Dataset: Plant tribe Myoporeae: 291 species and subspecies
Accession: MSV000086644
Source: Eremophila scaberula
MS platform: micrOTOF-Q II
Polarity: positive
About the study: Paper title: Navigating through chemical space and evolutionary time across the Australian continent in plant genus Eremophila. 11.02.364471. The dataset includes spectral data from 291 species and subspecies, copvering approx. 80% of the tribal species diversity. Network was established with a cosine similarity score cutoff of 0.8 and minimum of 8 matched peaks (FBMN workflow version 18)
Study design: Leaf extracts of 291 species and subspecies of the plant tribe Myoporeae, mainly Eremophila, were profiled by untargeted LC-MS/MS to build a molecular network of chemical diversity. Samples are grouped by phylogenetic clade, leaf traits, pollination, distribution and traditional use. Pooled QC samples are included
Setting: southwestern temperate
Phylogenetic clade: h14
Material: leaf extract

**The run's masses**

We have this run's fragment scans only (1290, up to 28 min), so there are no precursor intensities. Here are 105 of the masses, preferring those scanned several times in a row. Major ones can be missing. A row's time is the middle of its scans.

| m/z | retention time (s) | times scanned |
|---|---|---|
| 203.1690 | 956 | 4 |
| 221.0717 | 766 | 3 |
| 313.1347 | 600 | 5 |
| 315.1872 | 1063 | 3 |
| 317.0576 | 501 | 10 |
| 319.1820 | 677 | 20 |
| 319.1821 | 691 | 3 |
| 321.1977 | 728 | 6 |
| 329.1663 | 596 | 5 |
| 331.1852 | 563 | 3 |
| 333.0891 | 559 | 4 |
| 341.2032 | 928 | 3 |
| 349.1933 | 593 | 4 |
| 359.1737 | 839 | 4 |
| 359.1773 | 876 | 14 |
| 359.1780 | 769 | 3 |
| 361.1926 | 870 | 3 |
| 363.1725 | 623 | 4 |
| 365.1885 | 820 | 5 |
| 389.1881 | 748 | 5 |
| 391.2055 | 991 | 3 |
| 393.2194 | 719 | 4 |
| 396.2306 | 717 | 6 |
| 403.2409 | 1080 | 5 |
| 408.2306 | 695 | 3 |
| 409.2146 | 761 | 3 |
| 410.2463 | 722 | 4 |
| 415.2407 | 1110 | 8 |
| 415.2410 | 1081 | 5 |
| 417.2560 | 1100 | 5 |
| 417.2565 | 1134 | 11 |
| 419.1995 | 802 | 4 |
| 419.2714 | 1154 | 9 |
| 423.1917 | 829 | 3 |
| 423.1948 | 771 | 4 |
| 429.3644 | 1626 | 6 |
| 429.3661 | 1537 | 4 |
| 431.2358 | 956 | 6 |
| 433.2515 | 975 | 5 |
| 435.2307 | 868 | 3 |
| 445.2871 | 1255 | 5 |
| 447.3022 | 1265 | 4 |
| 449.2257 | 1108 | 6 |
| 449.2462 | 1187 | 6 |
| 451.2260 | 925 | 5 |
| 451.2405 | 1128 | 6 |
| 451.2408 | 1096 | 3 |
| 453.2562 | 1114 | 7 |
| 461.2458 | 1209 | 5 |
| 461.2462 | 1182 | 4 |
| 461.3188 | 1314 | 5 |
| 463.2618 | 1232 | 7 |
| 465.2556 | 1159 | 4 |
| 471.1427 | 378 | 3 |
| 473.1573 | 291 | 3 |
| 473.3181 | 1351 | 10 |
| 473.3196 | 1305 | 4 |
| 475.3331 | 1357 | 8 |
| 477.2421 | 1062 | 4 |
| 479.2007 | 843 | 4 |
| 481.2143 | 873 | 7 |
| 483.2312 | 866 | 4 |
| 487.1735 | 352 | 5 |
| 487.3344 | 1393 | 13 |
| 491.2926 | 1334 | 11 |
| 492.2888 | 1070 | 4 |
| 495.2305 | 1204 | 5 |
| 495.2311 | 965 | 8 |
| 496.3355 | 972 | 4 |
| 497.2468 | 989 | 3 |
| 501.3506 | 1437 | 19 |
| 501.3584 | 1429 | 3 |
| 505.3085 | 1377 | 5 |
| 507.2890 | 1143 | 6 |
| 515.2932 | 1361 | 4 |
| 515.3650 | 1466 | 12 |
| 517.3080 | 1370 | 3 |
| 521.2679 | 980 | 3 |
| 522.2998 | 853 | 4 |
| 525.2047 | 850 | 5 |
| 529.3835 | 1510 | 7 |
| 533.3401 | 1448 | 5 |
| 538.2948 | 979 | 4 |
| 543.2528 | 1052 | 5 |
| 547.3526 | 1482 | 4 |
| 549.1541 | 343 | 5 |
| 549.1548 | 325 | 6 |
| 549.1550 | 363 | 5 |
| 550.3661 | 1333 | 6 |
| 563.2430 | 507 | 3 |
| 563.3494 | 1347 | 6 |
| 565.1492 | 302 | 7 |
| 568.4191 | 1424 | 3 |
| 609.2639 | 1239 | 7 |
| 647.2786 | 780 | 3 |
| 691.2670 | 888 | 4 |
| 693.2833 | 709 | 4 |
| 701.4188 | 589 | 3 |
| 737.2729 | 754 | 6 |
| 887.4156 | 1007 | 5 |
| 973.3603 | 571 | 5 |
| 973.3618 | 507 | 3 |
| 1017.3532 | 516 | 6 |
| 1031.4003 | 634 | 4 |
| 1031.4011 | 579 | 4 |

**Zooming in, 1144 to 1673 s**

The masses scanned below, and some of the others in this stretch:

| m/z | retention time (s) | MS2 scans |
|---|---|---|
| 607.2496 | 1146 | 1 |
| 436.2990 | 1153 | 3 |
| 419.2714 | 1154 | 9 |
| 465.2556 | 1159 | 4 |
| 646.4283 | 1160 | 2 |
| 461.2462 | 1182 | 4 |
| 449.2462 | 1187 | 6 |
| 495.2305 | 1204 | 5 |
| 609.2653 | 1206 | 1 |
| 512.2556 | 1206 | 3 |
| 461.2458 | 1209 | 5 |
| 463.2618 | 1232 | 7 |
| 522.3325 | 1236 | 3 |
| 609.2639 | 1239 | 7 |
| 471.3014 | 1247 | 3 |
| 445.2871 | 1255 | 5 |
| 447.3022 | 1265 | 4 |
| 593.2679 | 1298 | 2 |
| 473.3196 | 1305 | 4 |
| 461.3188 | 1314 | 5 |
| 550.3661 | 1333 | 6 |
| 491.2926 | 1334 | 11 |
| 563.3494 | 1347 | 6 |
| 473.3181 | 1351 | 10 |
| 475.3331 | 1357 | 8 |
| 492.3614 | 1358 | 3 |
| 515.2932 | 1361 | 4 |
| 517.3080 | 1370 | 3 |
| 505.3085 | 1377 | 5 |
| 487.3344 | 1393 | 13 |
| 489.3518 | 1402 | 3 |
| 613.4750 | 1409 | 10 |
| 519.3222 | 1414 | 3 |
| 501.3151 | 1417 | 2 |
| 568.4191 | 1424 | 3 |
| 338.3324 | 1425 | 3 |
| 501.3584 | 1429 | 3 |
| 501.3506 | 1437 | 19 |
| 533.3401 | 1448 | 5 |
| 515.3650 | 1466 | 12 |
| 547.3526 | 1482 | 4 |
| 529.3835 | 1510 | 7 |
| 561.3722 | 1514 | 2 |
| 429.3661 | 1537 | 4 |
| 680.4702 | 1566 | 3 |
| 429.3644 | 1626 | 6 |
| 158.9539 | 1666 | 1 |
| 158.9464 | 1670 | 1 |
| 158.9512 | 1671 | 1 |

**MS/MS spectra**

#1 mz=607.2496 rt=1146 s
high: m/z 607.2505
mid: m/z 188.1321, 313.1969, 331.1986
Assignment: Tentative composition C32H40NaO10+. This scan alone may not settle the call.

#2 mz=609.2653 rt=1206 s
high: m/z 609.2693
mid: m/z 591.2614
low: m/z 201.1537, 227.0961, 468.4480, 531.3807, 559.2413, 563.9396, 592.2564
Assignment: Tentative composition C32H42NaO10+. This scan alone may not settle the call.

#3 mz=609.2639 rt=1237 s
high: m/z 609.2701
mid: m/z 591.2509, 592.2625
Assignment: Tentative composition C32H42NaO10+. This scan alone may not settle the call.
Peaks: 609.2701: precursor; 591.2509: C32H40NaO9+ loss of H2O

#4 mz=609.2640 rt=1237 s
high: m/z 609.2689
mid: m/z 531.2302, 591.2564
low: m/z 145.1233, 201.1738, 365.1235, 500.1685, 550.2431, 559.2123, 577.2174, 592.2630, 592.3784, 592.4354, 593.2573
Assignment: Tentative composition C32H42NaO10+. This scan alone may not settle the call.
Peaks: 609.2689: precursor; 591.2564: C32H40NaO9+ loss of H2O; 531.2302: C30H36NaO7+ loss of C2H6O3; 145.1233: C8H17O2+

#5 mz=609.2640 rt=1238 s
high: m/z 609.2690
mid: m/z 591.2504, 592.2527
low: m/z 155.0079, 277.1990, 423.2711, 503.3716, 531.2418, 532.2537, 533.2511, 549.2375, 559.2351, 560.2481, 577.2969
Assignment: Tentative composition C32H42NaO10+. This scan alone may not settle the call.
Peaks: 609.2690: precursor; 591.2504: C32H40NaO9+ loss of H2O; 531.2418: C32H35O7+; 277.1990: C14H29O5+

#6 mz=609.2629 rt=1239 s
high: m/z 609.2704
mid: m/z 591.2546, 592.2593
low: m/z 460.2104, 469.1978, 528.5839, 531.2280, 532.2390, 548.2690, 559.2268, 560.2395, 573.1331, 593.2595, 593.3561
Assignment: Tentative composition C32H42NaO10+. This scan alone may not settle the call.
Peaks: 609.2704: precursor; 591.2546: C32H40NaO9+ loss of H2O; 531.2280: C28H35O10+ loss of C4H7Na

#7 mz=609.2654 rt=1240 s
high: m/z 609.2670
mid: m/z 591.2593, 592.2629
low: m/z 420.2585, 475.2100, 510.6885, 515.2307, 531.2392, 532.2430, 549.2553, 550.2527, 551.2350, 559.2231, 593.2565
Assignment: Tentative composition C32H42NaO10+. This scan alone may not settle the call.
Peaks: 609.2670: precursor; 591.2593: C32H40NaO9+ loss of H2O

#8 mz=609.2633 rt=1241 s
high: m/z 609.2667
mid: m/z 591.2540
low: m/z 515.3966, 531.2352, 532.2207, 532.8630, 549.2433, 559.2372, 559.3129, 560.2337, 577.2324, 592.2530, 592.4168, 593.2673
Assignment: Tentative composition C32H42NaO10+. This scan alone may not settle the call.
Peaks: 609.2667: precursor; 591.2540: C32H40NaO9+ loss of H2O; 549.2433: C30H38NaO8+ loss of C2H4O2

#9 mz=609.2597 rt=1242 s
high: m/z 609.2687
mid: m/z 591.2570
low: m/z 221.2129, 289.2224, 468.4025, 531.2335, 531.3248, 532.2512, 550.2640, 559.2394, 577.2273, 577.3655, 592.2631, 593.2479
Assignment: Tentative composition C32H42NaO10+. This scan alone may not settle the call.
Peaks: 609.2687: precursor; 591.2570: C32H40NaO9+ loss of H2O

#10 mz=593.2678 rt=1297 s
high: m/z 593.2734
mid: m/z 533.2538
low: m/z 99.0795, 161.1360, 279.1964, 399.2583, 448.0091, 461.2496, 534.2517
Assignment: Tentative composition C32H42NaO9+. This scan alone may not settle the call.
Peaks: 593.2734: precursor; 279.1964: C17H27O3+; 99.0795: C6H11O+

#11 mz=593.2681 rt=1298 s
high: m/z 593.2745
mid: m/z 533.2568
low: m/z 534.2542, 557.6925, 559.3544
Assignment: Tentative composition C32H42NaO9+. This scan alone may not settle the call.

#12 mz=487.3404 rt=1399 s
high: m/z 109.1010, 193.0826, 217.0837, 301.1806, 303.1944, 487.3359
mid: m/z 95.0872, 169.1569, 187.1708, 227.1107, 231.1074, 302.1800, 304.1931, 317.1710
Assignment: Tentative composition C30H47O5+.
Peaks: 487.3359: precursor; 317.1710: C19H25O4+ loss of C11H22O; 303.1944: C19H27O3+ loss of C11H20O2; 301.1806: C19H25O3+ loss of C11H22O2; 217.0837: C13H13O3+; 187.1708: C11H23O2+; 169.1569: C11H21O+; 109.1010: C8H13+; 95.0872: C7H11+

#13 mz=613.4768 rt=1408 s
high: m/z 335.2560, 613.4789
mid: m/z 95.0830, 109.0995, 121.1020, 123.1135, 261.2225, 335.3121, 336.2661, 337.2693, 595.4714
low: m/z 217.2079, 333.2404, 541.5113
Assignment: Tentative composition C39H65O5+.
Peaks: 613.4789: precursor; 595.4714: C39H63O4+ loss of H2O; 335.2560: C21H35O3+; 333.2404: C21H33O3+; 261.2225: C18H29O+; 121.1020: C9H13+; 109.0995: C8H13+

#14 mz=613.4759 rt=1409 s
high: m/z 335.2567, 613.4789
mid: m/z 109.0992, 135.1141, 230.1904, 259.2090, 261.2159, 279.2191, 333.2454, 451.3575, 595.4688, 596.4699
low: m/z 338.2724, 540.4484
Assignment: Tentative composition C39H65O5+. This scan alone may not settle the call.

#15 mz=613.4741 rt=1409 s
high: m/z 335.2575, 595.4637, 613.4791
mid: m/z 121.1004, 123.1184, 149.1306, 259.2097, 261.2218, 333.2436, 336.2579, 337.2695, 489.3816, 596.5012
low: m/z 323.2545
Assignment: The ion is C39H65O5+. This scan alone may not settle the call.

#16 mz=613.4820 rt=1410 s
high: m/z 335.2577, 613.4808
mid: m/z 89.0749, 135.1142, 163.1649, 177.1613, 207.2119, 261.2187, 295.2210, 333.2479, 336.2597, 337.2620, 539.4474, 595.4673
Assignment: The ion is C39H65O5+. This scan alone may not settle the call.

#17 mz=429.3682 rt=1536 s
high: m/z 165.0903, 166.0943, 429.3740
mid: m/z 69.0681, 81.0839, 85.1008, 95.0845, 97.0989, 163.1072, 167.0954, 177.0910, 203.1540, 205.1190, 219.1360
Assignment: The ion is C29H49O2+. This scan alone may not settle the call.
Candidates for C29H48O2 [M+H]+, with the chance of each: Cc1c(C)c2c(c(C)c1O)C=CC(C)(CCCC(C)CCCC(C)CCCC(C)C)O2 (0.22); C=C(C)C(CCC(C)CCCC(C)C)CCC1(C)CCc2c(C)c(O)c(C)c(C)c2O1 (0.03); other (0.75)
Peaks: 429.3740: precursor; 219.1360: C14H19O2+; 177.0910: C11H13O2+; 165.0903: C10H13O2+; 95.0845: C7H11+; 85.1008: C6H13+; 69.0681: C5H9+

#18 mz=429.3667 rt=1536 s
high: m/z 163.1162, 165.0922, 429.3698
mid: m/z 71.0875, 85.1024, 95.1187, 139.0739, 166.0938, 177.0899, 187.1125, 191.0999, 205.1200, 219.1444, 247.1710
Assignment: The ion is C29H49O2+. This scan alone may not settle the call.
Candidates for C29H48O2 [M+H]+, with the chance of each: Cc1c(C)c2c(c(C)c1O)C=CC(C)(CCCC(C)CCCC(C)CCCC(C)C)O2 (0.22); C=C(C)C(CCC(C)CCCC(C)C)CCC1(C)CCc2c(C)c(O)c(C)c(C)c2O1 (0.03); other (0.75)
Peaks: 429.3698: precursor; 247.1710: C16H23O2+ loss of C13H26; 205.1200: C13H17O2+; 187.1125: C13H15O+; 177.0899: C11H13O2+; 165.0922: C10H13O2+; 139.0739: C8H11O2+; 85.1024: C6H13+

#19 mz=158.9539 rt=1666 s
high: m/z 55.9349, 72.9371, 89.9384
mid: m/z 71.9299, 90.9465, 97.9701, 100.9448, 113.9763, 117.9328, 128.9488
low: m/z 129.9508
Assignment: Likely inorganic or metal-containing ion.

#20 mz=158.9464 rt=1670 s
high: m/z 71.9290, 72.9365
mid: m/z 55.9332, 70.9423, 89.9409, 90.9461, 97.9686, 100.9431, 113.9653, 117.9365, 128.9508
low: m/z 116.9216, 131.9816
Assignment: Likely inorganic or metal-containing ion.

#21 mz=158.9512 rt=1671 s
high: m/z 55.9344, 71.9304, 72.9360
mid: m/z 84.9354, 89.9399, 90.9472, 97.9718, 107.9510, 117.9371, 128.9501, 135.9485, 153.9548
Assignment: Likely inorganic or metal-containing ion.

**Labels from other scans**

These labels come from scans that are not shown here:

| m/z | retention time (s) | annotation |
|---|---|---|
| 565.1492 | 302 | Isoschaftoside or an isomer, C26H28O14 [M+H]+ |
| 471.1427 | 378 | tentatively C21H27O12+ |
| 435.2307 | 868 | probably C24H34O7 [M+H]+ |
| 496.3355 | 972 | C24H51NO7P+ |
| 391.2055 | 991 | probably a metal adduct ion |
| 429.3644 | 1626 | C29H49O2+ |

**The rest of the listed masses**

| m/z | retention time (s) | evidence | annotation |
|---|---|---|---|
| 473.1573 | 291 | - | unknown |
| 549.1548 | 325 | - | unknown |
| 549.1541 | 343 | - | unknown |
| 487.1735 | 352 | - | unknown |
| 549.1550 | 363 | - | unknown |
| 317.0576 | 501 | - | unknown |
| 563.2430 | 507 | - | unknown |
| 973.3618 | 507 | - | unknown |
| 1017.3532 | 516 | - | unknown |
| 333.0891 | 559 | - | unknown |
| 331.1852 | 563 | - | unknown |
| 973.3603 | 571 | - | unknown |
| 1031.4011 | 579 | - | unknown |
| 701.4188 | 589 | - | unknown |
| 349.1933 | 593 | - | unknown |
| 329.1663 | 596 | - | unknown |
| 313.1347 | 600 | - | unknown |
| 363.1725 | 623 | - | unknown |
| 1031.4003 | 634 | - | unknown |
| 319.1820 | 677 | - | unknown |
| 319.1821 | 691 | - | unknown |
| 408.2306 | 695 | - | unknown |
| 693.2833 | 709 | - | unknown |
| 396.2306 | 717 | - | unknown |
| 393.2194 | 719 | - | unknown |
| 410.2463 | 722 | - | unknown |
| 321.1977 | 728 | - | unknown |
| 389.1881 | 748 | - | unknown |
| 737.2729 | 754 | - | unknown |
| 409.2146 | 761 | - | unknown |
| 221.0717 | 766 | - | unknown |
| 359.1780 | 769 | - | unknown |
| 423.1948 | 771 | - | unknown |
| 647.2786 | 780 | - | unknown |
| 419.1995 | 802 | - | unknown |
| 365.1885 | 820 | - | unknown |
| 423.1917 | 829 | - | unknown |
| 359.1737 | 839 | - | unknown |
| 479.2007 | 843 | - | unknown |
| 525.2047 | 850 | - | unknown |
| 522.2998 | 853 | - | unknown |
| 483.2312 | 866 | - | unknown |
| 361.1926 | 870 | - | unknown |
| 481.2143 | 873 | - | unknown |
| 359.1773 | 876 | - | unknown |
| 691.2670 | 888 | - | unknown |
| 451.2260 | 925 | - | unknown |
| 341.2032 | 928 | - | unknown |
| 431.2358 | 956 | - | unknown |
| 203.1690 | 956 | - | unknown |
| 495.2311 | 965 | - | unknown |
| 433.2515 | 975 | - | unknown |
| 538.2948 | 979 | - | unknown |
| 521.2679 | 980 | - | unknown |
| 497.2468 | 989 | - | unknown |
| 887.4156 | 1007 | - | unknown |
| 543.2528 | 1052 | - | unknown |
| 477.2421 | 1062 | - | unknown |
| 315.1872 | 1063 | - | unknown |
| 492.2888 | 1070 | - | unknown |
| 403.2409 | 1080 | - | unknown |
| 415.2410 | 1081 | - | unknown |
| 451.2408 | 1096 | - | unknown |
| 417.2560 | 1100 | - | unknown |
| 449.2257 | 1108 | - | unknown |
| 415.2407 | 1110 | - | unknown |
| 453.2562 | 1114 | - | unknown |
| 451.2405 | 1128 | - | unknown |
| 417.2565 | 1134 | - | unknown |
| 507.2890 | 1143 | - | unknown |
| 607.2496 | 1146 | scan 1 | tentatively C32H40NaO10+ |
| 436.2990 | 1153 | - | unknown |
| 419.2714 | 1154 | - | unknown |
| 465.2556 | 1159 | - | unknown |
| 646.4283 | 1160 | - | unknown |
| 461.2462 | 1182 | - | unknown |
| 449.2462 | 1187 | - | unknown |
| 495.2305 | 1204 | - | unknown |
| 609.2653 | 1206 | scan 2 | tentatively C32H42NaO10+ |
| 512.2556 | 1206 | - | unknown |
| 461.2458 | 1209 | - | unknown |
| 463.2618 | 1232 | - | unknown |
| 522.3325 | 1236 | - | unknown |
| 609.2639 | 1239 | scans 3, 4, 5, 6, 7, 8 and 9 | tentatively C32H42NaO10+ |
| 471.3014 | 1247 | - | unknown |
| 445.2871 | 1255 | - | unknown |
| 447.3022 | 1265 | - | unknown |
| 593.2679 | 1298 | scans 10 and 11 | tentatively C32H42NaO9+ |
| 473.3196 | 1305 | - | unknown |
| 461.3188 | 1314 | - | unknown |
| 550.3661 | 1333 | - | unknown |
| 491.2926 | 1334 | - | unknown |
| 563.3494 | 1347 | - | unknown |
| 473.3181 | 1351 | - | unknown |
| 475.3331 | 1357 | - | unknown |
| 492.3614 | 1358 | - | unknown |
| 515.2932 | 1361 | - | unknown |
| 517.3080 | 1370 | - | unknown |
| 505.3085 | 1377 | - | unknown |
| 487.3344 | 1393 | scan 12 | tentatively C30H47O5+ |
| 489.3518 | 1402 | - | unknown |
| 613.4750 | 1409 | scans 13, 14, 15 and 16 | tentatively C39H65O5+ |
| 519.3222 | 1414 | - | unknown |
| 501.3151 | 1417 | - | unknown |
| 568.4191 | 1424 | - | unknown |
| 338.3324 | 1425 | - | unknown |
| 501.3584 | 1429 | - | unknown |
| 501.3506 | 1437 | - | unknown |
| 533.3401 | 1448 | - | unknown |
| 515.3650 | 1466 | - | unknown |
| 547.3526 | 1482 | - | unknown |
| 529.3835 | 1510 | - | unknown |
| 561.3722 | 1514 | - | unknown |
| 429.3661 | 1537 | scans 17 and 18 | probably C29H49O2+ |
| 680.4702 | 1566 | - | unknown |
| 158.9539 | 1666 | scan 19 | probably an inorganic or metal-containing ion |
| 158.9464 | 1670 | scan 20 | probably an inorganic or metal-containing ion |
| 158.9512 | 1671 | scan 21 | probably an inorganic or metal-containing ion |